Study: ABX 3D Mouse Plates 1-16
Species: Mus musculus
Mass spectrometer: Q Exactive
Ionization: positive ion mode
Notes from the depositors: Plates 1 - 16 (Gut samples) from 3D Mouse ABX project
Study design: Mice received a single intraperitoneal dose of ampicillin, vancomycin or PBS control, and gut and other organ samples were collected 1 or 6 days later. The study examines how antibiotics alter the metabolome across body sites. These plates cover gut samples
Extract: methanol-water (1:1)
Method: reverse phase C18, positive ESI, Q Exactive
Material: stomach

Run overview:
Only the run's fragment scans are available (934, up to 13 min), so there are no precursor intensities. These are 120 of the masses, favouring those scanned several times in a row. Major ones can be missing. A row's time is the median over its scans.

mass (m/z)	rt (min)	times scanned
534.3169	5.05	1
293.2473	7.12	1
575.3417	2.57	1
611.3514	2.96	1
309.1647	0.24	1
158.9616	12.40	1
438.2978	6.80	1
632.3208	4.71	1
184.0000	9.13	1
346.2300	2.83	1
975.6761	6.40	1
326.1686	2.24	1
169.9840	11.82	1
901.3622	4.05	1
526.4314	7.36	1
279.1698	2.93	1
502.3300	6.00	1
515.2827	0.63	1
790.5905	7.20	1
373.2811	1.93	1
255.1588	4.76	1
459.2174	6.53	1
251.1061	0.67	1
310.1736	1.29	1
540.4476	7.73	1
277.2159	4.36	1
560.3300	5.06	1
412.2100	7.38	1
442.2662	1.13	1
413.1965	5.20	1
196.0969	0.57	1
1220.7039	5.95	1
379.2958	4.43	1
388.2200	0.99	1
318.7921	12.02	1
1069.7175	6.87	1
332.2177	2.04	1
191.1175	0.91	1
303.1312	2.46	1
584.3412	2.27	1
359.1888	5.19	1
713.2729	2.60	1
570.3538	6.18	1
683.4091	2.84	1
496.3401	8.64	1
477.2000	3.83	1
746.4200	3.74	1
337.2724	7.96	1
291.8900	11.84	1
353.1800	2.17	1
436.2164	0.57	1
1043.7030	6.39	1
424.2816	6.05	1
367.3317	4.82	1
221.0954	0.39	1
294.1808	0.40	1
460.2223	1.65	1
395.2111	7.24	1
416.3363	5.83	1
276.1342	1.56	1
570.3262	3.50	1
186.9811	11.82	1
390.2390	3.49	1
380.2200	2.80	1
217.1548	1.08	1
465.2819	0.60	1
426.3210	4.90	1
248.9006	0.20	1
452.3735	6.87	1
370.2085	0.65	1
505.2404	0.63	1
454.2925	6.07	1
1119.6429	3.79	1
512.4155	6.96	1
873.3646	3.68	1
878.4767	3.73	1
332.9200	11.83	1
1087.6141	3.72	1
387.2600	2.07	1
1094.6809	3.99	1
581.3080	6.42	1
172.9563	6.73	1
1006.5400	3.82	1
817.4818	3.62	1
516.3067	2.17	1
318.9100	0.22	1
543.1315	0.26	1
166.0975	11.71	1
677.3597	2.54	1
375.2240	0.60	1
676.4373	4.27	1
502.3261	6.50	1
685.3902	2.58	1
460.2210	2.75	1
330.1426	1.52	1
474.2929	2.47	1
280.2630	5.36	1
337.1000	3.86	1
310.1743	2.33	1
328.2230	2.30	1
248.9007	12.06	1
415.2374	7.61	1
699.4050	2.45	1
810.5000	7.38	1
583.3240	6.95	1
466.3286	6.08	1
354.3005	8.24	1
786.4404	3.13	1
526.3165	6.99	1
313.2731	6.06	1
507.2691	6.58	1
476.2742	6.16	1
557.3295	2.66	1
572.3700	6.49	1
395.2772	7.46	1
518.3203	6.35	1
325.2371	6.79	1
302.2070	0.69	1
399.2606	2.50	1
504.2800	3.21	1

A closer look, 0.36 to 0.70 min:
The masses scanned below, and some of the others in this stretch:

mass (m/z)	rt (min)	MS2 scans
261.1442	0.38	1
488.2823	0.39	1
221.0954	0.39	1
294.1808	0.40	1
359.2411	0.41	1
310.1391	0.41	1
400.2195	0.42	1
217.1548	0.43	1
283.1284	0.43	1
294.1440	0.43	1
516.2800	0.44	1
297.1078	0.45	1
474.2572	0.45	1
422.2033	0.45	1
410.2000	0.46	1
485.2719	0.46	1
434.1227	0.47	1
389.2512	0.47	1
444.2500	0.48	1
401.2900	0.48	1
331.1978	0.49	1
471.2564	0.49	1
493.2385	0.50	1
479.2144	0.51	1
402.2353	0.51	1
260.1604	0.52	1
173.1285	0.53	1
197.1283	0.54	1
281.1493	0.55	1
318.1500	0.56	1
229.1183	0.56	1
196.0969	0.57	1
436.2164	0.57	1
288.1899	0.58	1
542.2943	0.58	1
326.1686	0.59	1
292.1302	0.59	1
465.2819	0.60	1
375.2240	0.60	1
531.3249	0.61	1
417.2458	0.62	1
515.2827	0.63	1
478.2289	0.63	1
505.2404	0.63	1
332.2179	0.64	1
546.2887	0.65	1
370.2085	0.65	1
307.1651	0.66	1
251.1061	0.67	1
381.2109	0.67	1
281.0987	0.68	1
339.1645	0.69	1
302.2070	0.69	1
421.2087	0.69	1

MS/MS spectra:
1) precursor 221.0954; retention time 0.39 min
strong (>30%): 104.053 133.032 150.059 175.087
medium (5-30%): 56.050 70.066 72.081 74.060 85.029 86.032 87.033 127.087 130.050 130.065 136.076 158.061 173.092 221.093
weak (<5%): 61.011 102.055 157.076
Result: Ion C8H17N2O3S+, likely [M+H]+ of C8H16N2O3S; structure open. Confidence 0.98.
Annotated peaks: 56.050 C3H6N+ | 61.011 C2H5S+ | 70.066 C4H8N+ | 72.081 C4H10N+ | 74.060 C3H8NO+ | 85.029 C4H5O2+ | 102.055 C4H8NO2+ | 104.053 C4H10NS+ | 127.087 C6H11N2O+ loss of C2H6O2S | 130.050 C5H8NO3+ loss of C3H9NS | 133.032 C5H9O2S+ loss of C3H8N2O | 136.076 C8H10NO+ | 150.059 C5H12NO2S+ loss of C3H5NO | 173.092 C7H13N2O3+ loss of CH4S | 221.093 C8H17N2O3S+ precursor

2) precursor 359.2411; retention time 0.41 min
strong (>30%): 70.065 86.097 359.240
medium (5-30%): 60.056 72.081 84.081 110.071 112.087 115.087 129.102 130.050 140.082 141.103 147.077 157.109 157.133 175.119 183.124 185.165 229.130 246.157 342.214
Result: Tentatively Arg-Ala-Ile, CCC(C)C(NC(=O)C(C)NC(=O)C(N)CCCN=C(N)N)C(=O)O or a related isomer (C15H30N6O4, [M+H]+). Confidence 0.52.
Annotated peaks: 70.065 C4H8N+ | 72.081 C4H10N+ | 84.081 C5H10N+ | 86.097 C5H12N+ | 110.071 C5H8N3+ | 112.087 C5H10N3+ | 115.087 C5H11N2O+ | 129.102 C6H13N2O+ | 130.050 C5H8NO3+ | 140.082 C6H10N3O+ | 141.103 C7H13N2O+ | 147.077 C5H11N2O3+ | 157.109 C6H13N4O+ | 157.133 C8H17N2O+ | 175.119 C6H15N4O2+ | 183.124 C8H15N4O+ | 185.165 C10H21N2O+ | 229.130 C9H17N4O3+ | 246.157 C9H20N5O3+ | 342.214 C15H28N5O4+ loss of NH3 | 359.240 C15H31N6O4+ precursor
Candidates for C15H30N6O4 [M+H]+, with the chance of each: Arg-Ala-Ile, CCC(C)C(NC(=O)C(C)NC(=O)C(N)CCCN=C(N)N)C(=O)O (0.27) | Arg-Ala-Leu, CC(C)CC(NC(=O)C(C)NC(=O)C(N)CCCN=C(N)N)C(=O)O (0.04) | other (0.69)

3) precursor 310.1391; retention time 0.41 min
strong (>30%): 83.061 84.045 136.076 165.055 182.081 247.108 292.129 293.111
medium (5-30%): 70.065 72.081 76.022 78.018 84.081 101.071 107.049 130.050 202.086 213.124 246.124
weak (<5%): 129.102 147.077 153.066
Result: [M+H]+ of C14H19N3O5; probably Gln-Tyr, NC(=O)CCC(N)C(=O)NC(Cc1ccc(O)cc1)C(=O)O or a near isomer. Confidence 0.72. Likely class: Carboxylic acids and derivatives.
Annotated peaks: 70.065 C4H8N+ | 72.081 C4H10N+ | 83.061 C4H7N2+ | 84.045 C4H6NO+ | 84.081 C5H10N+ | 101.071 C4H9N2O+ | 107.049 C7H7O+ | 129.102 C6H13N2O+ | 130.050 C5H8NO3+ | 136.076 C8H10NO+ | 147.077 C5H11N2O3+ | 153.066 C7H9N2O2+ | 165.055 C9H9O3+ | 182.081 C9H12NO3+ | 202.086 C12H12NO2+ | 213.124 C10H17N2O3+ loss of C4H3NO2 | 246.124 C13H16N3O2+ loss of CH2O2 + H2O | 247.108 C13H15N2O3+ loss of CH5NO2 | 292.129 C14H18N3O4+ loss of H2O

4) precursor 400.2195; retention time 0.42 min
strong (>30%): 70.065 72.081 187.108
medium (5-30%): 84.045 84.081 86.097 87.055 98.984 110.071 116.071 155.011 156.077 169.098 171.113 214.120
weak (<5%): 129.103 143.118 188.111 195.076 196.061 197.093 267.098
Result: Ion C17H30N5O6+, likely [M+H]+ of C17H29N5O6; structure open. Confidence 0.90.
Annotated peaks: 70.065 C4H8N+ | 72.081 C4H10N+ | 84.045 C4H6NO+ | 84.081 C5H10N+ | 86.097 C5H12N+ | 87.055 C3H7N2O+ | 110.071 C5H8N3+ | 116.071 C5H10NO2+ | 129.103 C6H13N2O+ | 143.118 C7H15N2O+ | 156.077 C6H10N3O2+ | 169.098 C8H13N2O2+ | 171.113 C8H15N2O2+ | 187.108 C8H15N2O3+ | 195.076 C9H11N2O3+ | 196.061 C9H10NO4+ | 197.093 C9H13N2O3+ | 214.120 C9H16N3O3+ | 267.098 C12H15N2O5+
Candidates for C17H29N5O6 [M+H]+, with the chance of each: CC(NC(=O)C1CCCN1C(=O)C(CC(N)=O)NC(=O)C(N)C(C)C)C(=O)O (in silico) (0.15) | other (0.85)

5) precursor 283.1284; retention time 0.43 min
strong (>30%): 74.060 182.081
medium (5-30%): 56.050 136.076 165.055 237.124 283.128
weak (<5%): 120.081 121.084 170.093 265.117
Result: [M+H]+ of C13H18N2O5; probably Thr-Tyr, CC(O)C(N)C(=O)NC(Cc1ccc(O)cc1)C(=O)O or a near isomer. Confidence 0.76. Likely class: Carboxylic acids and derivatives.
Annotated peaks: 56.050 C3H6N+ | 74.060 C3H8NO+ | 120.081 C8H10N+ | 136.076 C8H10NO+ | 165.055 C9H9O3+ | 182.081 C9H12NO3+ | 237.124 C12H17N2O3+ loss of CH2O2 | 283.128 C13H19N2O5+ precursor

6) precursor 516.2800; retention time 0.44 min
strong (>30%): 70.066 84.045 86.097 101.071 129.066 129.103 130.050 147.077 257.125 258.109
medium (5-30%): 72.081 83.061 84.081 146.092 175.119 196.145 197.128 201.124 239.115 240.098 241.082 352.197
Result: Ion C21H38N7O8+, likely [M+H]+ of C21H37N7O8; structure open. Confidence 0.91.
Annotated peaks: 70.066 C4H8N+ | 72.081 C4H10N+ | 83.061 C4H7N2+ | 84.045 C4H6NO+ | 84.081 C5H10N+ | 86.097 C5H12N+ | 101.071 C4H9N2O+ | 129.066 C5H9N2O2+ | 129.103 C6H13N2O+ | 130.050 C5H8NO3+ | 146.092 C5H12N3O2+ | 147.077 C5H11N2O3+ | 175.119 C6H15N4O2+ | 196.145 C10H18N3O+ | 197.128 C10H17N2O2+ | 201.124 C9H17N2O3+ | 239.115 C10H15N4O3+ | 241.082 C10H13N2O5+ | 257.125 C10H17N4O4+ | 258.109 C10H16N3O5+

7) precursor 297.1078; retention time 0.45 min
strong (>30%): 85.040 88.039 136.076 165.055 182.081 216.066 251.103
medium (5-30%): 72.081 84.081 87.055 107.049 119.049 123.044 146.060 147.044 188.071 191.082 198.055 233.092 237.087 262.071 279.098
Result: [M+H]+ of C13H16N2O6; probably Aspartyltyrosine, NC(CC(=O)O)C(=O)NC(Cc1ccc(O)cc1)C(=O)O or a near isomer. Confidence 0.72.
Annotated peaks: 72.081 C4H10N+ | 84.081 C5H10N+ | 85.040 C3H5N2O+ | 87.055 C3H7N2O+ | 88.039 C3H6NO2+ | 107.049 C7H7O+ | 119.049 C8H7O+ | 123.044 C7H7O2+ | 136.076 C8H10NO+ | 146.060 C9H8NO+ | 147.044 C9H7O2+ | 165.055 C9H9O3+ | 182.081 C9H12NO3+ | 188.071 C11H10NO2+ | 191.082 C10H11N2O2+ | 198.055 C12H8NO2+ | 216.066 C12H10NO3+ | 233.092 C12H13N2O3+ loss of CH2O2 + H2O | 237.087 C11H13N2O4+ loss of C2H4O2 | 251.103 C12H15N2O4+ loss of CH2O2 | 262.071 C13H12NO5+ loss of H2O + NH3 | 279.098 C13H15N2O5+ loss of H2O

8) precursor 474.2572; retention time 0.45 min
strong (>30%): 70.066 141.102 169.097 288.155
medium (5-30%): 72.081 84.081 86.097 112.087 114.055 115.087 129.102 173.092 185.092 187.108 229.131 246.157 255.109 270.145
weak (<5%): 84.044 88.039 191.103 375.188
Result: Ion formula probably C20H36N5O8+. Confidence 0.67.
Annotated peaks: 70.066 C4H8N+ | 72.081 C4H10N+ | 84.044 C4H6NO+ | 84.081 C5H10N+ | 86.097 C5H12N+ | 88.039 C3H6NO2+ | 112.087 C5H10N3+ | 114.055 C5H8NO2+ | 115.087 C5H11N2O+ | 129.102 C6H13N2O+ | 141.102 C7H13N2O+ | 169.097 C8H13N2O2+ | 173.092 C7H13N2O3+ | 185.092 C8H13N2O3+ | 187.108 C8H15N2O3+ | 191.103 C7H15N2O4+ | 229.131 C9H17N4O3+ | 246.157 C9H20N5O3+ | 270.145 C12H20N3O4+ | 288.155 C12H22N3O5+ | 375.188 C15H27N4O7+ loss of C5H9NO
Candidates for C20H35N5O8 [M+H]+, with the chance of each: CC(NC(=O)C1CCCN1C(=O)C(CO)NC(=O)C(N)C(C)C)C(=O)NC(C(=O)O)C(C)O (in silico) (0.15) | other (0.85)

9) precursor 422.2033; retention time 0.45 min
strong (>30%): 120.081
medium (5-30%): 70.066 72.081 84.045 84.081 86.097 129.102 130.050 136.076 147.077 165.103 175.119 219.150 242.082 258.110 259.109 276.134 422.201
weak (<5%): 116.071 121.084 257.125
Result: [M+H]+ of C19H27N5O6; probably Phe-Gln-Gln, NC(=O)CCC(NC(=O)C(CCC(N)=O)NC(=O)C(N)Cc1ccccc1)C(=O)O or a near isomer. Confidence 0.76. Likely class: Polypeptides.
Annotated peaks: 70.066 C4H8N+ | 72.081 C4H10N+ | 84.045 C4H6NO+ | 84.081 C5H10N+ | 86.097 C5H12N+ | 116.071 C5H10NO2+ | 120.081 C8H10N+ | 129.102 C6H13N2O+ | 130.050 C5H8NO3+ | 136.076 C8H10NO+ | 147.077 C5H11N2O3+ | 165.103 C9H13N2O+ | 175.119 C6H15N4O2+ | 219.150 C13H19N2O+ | 242.082 C14H12NO3+ | 257.125 C10H17N4O4+ | 259.109 C14H15N2O3+ | 276.134 C14H18N3O3+ | 422.201 C19H28N5O6+ precursor

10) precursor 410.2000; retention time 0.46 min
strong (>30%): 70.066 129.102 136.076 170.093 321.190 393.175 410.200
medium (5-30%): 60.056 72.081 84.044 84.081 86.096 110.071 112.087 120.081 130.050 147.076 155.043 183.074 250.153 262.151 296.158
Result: Ion C16H29N5NaO6+, likely [M+Na]+ of C16H29N5O6; structure open. This scan alone may not settle the call. Confidence 0.90.
Annotated peaks: 70.066 C4H8N+ | 72.081 C4H10N+ | 84.044 C4H6NO+ | 84.081 C5H10N+ | 86.096 C5H12N+ | 110.071 C5H8N3+ | 112.087 C5H10N3+ | 120.081 C8H10N+ | 129.102 C6H13N2O+ | 130.050 C5H8NO3+ | 136.076 C8H10NO+ | 147.076 C5H11N2O3+ | 155.043 C4H8N2NaO3+ | 170.093 C7H12N3O2+ | 183.074 C6H12N2NaO3+ | 250.153 C11H21N3NaO2+ | 262.151 C9H20N5O4+ | 321.190 C14H26N4NaO3+ loss of C2H3NO3 | 393.175 C16H26N4NaO6+ loss of NH3 | 410.200 C16H29N5NaO6+ precursor

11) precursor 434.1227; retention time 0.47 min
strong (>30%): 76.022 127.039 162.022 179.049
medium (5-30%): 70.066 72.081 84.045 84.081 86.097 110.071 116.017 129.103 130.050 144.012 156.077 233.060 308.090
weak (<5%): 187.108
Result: Ion C16H24N3O9S+, likely [M+H]+ of C16H23N3O9S; structure open. Confidence 0.92.
Annotated peaks: 70.066 C4H8N+ | 72.081 C4H10N+ | 76.022 C2H6NS+ | 84.045 C4H6NO+ | 84.081 C5H10N+ | 86.097 C5H12N+ | 110.071 C5H8N3+ | 116.017 C4H6NOS+ | 127.039 C6H7O3+ | 129.103 C6H13N2O+ | 130.050 C5H8NO3+ | 144.012 C5H6NO2S+ | 156.077 C6H10N3O2+ | 162.022 C5H8NO3S+ | 187.108 C8H15N2O3+ | 308.090 C15H16O7+•

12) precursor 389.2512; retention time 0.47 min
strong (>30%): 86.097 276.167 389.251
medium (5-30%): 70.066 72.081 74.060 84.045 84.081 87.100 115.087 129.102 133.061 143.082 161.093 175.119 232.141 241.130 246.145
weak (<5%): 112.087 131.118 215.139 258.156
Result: Ion formula probably C16H33N6O5+. Confidence 0.62.
Annotated peaks: 70.066 C4H8N+ | 72.081 C4H10N+ | 74.060 C3H8NO+ | 84.045 C4H6NO+ | 84.081 C5H10N+ | 86.097 C5H12N+ | 112.087 C5H10N3+ | 115.087 C5H11N2O+ | 129.102 C6H13N2O+ | 131.118 C6H15N2O+ | 133.061 C4H9N2O3+ | 143.082 C6H11N2O2+ | 161.093 C6H13N2O3+ | 175.119 C6H15N4O2+ | 215.139 C10H19N2O3+ | 232.141 C8H18N5O3+ | 241.130 C10H17N4O3+ | 246.145 C10H20N3O4+ | 258.156 C10H20N5O3+ | 276.167 C10H22N5O4+ | 389.251 C16H33N6O5+ precursor

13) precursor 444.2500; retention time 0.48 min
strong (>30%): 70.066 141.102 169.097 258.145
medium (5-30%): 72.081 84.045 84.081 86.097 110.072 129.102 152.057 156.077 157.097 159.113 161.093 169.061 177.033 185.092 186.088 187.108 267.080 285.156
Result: Low-mass fragments fit 169.097 C8H13N2O2+, 169.061 C7H9N2O3+, 161.093 C6H13N2O3+, 159.113 C7H15N2O2+, 157.097 C7H13N2O2+, 141.102 C7H13N2O+, 129.102 C6H13N2O+, 110.072 C5H8N3+, 86.097 C5H12N+, 84.081 C5H10N+, 84.045 C4H6NO+, 72.081 C4H10N+, 70.066 C4H8N+. Candidate ion formulas, none certain: C24H34N3O5+, score 0.17. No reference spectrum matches.

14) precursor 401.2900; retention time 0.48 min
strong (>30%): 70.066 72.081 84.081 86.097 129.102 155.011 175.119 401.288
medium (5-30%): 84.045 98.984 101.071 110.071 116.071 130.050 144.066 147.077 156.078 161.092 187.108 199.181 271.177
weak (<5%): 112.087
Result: Low-mass fragments fit 161.092 C6H13N2O3+, 147.077 C5H11N2O3+, 144.066 C6H10NO3+, 130.050 C5H8NO3+, 129.102 C6H13N2O+, 116.071 C5H10NO2+, 110.071 C5H8N3+, 101.071 C4H9N2O+, 86.097 C5H12N+, 84.081 C5H10N+, 84.045 C4H6NO+, 72.081 C4H10N+, 70.066 C4H8N+. Formula: undetermined. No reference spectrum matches.

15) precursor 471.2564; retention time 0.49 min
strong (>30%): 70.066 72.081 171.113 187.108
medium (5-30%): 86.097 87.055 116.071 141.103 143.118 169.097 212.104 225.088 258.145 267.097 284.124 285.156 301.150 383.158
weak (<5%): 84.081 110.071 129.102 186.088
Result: Ion C20H35N6O7+, likely [M+H]+ of C20H34N6O7; structure open. Confidence 0.89. Likely class: Polypeptides.
Annotated peaks: 70.066 C4H8N+ | 72.081 C4H10N+ | 84.081 C5H10N+ | 86.097 C5H12N+ | 87.055 C3H7N2O+ | 110.071 C5H8N3+ | 116.071 C5H10NO2+ | 129.102 C6H13N2O+ | 141.103 C7H13N2O+ | 143.118 C7H15N2O+ | 169.097 C8H13N2O2+ | 171.113 C8H15N2O2+ | 186.088 C7H12N3O3+ | 187.108 C8H15N2O3+ | 212.104 C9H14N3O3+ | 225.088 C11H9N6+ | 258.145 C11H20N3O4+ | 267.097 C12H15N2O5+ | 284.124 C12H18N3O5+ | 285.156 C12H21N4O4+ | 301.150 C12H21N4O5+ | 383.158 C16H23N4O7+ loss of C4H12N2

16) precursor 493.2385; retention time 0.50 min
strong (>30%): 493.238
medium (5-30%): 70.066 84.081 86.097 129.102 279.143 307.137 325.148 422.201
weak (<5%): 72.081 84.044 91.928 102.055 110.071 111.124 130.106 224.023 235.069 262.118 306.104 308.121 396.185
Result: Appears at about the same time as scan 15, and the two masses fit one molecule, C20H34N6O7, as [M+H]+ there and [M+Na]+ here. So this ion is probably C20H34N6NaO7+.
Annotated peaks: 70.066 C4H8N+ | 72.081 C4H10N+ | 84.044 C4H6NO+ | 84.081 C5H10N+ | 86.097 C5H12N+ | 102.055 C4H8NO2+ | 110.071 C5H8N3+ | 129.102 C6H13N2O+ | 235.069 C9H12N2NaO4+ | 306.104 C9H16N5O7+ | 396.185 C15H27N5NaO6+ loss of C5H7NO | 422.201 C17H29N5NaO6+ loss of C3H5NO | 493.238 C20H34N6NaO7+ precursor

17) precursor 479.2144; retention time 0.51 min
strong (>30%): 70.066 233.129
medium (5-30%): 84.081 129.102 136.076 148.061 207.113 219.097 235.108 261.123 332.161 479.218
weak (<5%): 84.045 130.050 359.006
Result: Ion C22H31N4O8+, likely [M+H]+ of C22H30N4O8; structure open. Confidence 1.00.
Annotated peaks: 70.066 C4H8N+ | 84.045 C4H6NO+ | 84.081 C5H10N+ | 129.102 C6H13N2O+ | 130.050 C5H8NO3+ | 136.076 C8H10NO+ | 148.061 C5H10NO4+ | 207.113 C11H15N2O2+ | 219.097 C8H15N2O5+ | 233.129 C13H17N2O2+ | 235.108 C12H15N2O3+ | 261.123 C14H17N2O3+ | 332.161 C17H22N3O4+ | 479.218 C22H31N4O8+ precursor
Candidates for C22H30N4O8 [M+H]+, with the chance of each: CC(NC(=O)C(Cc1ccc(O)cc1)NC(=O)C1CCCN1)C(=O)NC(CCC(=O)O)C(=O)O (in silico) (0.21) | other (0.79)

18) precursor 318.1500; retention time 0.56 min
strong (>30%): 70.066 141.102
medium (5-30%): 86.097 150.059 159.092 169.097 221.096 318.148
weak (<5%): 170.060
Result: Tentatively Pro-Ala-Met, CSCCC(NC(=O)C(C)NC(=O)C1CCCN1)C(=O)O or a related isomer (C13H23N3O4S, [M+H]+). Confidence 0.54.
Annotated peaks: 70.066 C4H8N+ | 86.097 C5H12N+ | 141.102 C7H13N2O+ | 150.059 C5H12NO2S+ | 159.092 C10H11N2+ | 169.097 C8H13N2O2+ | 221.096 C8H17N2O3S+ loss of C5H7NO | 318.148 C13H24N3O4S+ precursor

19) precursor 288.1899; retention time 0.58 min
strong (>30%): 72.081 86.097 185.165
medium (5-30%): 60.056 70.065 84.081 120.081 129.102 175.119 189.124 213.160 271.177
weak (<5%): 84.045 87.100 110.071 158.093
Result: Tentatively Ile-Val-Gly, CCC(C)C(N)C(=O)NC(C(=O)NCC(=O)O)C(C)C or a related isomer (C13H25N3O4, [M+H]+). Confidence 0.51.
Annotated peaks: 70.065 C4H8N+ | 72.081 C4H10N+ | 84.045 C4H6NO+ | 84.081 C5H10N+ | 86.097 C5H12N+ | 110.071 C5H8N3+ | 120.081 C8H10N+ | 129.102 C6H13N2O+ | 158.093 C6H12N3O2+ | 185.165 C10H21N2O+ | 189.124 C8H17N2O3+ loss of C5H9NO | 213.160 C11H21N2O2+ loss of C2H5NO2
Candidates for C13H25N3O4 [M+H]+, with the chance of each: Ile-Val-Gly, CCC(C)C(N)C(=O)NC(C(=O)NCC(=O)O)C(C)C (0.43) | Val-Ile-Gly, CCC(C)C(NC(=O)C(N)C(C)C)C(=O)NCC(=O)O (0.04) | other (0.53)

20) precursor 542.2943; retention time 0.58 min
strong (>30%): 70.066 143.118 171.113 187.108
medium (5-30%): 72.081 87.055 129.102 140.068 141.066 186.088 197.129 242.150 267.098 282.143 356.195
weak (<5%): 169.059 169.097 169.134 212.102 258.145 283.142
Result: Ion C23H40N7O8+, likely [M+H]+ of C23H39N7O8; structure open. Confidence 0.90. Likely class: Polypeptides.
Annotated peaks: 70.066 C4H8N+ | 72.081 C4H10N+ | 87.055 C3H7N2O+ | 129.102 C6H13N2O+ | 141.066 C6H9N2O2+ | 143.118 C7H15N2O+ | 169.097 C8H13N2O2+ | 169.134 C9H17N2O+ | 171.113 C8H15N2O2+ | 186.088 C7H12N3O3+ | 187.108 C8H15N2O3+ | 197.129 C10H17N2O2+ | 242.150 C11H20N3O3+ | 267.098 C12H15N2O5+

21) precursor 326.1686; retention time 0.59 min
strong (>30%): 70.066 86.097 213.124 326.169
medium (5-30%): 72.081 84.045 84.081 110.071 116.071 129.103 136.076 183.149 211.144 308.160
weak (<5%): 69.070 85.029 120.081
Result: Ion C13H25N3NaO5+, likely [M+Na]+ of C13H25N3O5; structure open. This scan alone may not settle the call. Confidence 0.81.
Annotated peaks: 69.070 C5H9+ | 70.066 C4H8N+ | 72.081 C4H10N+ | 84.045 C4H6NO+ | 84.081 C5H10N+ | 85.029 C4H5O2+ | 86.097 C5H12N+ | 110.071 C5H8N3+ | 116.071 C5H10NO2+ | 120.081 C8H10N+ | 129.103 C6H13N2O+ | 136.076 C8H10NO+ | 183.149 C10H19N2O+ | 211.144 C11H19N2O2+ | 213.124 C10H17N2O3+ | 326.169 C13H25N3NaO5+ precursor

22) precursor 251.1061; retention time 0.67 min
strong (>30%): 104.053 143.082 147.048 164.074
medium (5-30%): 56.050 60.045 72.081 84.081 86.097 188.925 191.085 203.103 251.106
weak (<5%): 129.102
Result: Ion C9H19N2O4S+, likely [M+H]+ of C9H18N2O4S; structure open. Confidence 0.99.
Annotated peaks: 56.050 C3H6N+ | 60.045 C2H6NO+ | 72.081 C4H10N+ | 84.081 C5H10N+ | 86.097 C5H12N+ | 104.053 C4H10NS+ | 129.102 C6H13N2O+ | 143.082 C6H11N2O2+ | 147.048 C6H11O2S+ | 164.074 C6H14NO2S+ loss of C3H5NO2 | 191.085 C7H15N2O2S+ loss of C2H4O2 | 203.103 C8H15N2O4+ loss of CH4S | 251.106 C9H19N2O4S+ precursor
Candidates for C9H18N2O4S [M+H]+, with the chance of each: COC(=O)C(CCSC)NC(=O)C(N)CO (in silico) (0.19) | other (0.81)

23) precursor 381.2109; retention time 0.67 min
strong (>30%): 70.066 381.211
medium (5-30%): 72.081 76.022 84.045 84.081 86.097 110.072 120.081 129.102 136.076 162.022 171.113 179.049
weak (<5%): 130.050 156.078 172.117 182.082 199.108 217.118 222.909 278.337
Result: Ion C16H30N4NaO5+, likely [M+Na]+ of C16H30N4O5; structure open. Another ion of the same compound would help confirm this. Confidence 0.90.
Annotated peaks: 70.066 C4H8N+ | 72.081 C4H10N+ | 84.045 C4H6NO+ | 84.081 C5H10N+ | 86.097 C5H12N+ | 110.072 C5H8N3+ | 120.081 C8H10N+ | 129.102 C6H13N2O+ | 130.050 C5H8NO3+ | 136.076 C8H10NO+ | 156.078 C9H11NNa+ | 171.113 C8H15N2O2+ | 179.049 C13H7O+ | 182.082 C9H12NO3+ | 199.108 C9H15N2O3+ | 217.118 C9H17N2O4+ | 381.211 C16H30N4NaO5+ precursor

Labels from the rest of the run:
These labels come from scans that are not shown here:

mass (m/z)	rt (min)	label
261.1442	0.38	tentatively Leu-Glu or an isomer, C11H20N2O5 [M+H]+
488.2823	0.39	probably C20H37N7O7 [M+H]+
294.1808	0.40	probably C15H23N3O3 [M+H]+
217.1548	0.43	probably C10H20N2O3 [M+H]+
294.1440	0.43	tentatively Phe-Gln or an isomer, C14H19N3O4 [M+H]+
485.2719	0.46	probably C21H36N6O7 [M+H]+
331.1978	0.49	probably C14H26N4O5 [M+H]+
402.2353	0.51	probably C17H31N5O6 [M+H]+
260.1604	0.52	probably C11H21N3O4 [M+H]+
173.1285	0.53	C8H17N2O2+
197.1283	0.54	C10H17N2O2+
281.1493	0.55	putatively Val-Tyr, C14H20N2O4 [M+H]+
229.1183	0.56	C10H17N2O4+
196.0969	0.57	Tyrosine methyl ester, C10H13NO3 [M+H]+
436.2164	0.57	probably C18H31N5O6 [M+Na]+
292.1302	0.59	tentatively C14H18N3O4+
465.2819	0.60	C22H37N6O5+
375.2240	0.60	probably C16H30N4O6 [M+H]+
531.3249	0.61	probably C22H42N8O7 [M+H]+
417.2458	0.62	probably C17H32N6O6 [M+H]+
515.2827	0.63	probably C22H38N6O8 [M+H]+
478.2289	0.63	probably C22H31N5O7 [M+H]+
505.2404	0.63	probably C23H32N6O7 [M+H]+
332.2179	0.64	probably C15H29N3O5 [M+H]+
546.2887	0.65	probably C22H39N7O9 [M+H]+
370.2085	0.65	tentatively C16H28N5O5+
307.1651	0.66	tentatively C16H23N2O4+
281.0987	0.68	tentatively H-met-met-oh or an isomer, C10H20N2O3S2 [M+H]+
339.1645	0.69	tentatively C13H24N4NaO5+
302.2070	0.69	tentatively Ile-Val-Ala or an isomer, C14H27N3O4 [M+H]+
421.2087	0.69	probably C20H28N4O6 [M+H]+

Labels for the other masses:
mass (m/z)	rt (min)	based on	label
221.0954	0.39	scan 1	probably C8H16N2O3S [M+H]+
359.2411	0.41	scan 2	tentatively Arg-Ala-Ile or an isomer, C15H30N6O4 [M+H]+
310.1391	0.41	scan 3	likely Gln-Tyr or an isomer, C14H19N3O5 [M+H]+
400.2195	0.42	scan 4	probably C17H29N5O6 [M+H]+
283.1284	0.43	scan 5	likely Thr-Tyr or an isomer, C13H18N2O5 [M+H]+
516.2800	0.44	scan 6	probably C21H37N7O8 [M+H]+
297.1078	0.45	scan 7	likely Aspartyltyrosine or an isomer, C13H16N2O6 [M+H]+
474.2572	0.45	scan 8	tentatively C20H36N5O8+
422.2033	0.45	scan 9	likely Phe-Gln-Gln or an isomer, C19H27N5O6 [M+H]+
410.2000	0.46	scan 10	probably C16H29N5O6 [M+Na]+
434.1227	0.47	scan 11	probably C16H23N3O9S [M+H]+
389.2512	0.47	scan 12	tentatively C16H33N6O5+
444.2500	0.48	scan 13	unknown
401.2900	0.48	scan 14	unknown
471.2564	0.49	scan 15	probably C20H34N6O7 [M+H]+
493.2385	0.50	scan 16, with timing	probably [M+Na]+ of the molecule that gives 471.2564 (C20H34N6O7)
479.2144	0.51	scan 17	probably C22H30N4O8 [M+H]+
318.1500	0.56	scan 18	tentatively Pro-Ala-Met or an isomer, C13H23N3O4S [M+H]+
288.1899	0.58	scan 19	tentatively Ile-Val-Gly or an isomer, C13H25N3O4 [M+H]+
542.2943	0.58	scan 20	probably C23H39N7O8 [M+H]+
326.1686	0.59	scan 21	probably C13H25N3O5 [M+Na]+
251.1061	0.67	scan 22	probably C9H18N2O4S [M+H]+
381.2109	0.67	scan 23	probably C16H30N4O5 [M+Na]+

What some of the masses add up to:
- At 0.49 min, 2 masses probably come from one molecule, C20H34N6O7: 471.2564 [M+H]+ and 493.2385 [M+Na]+.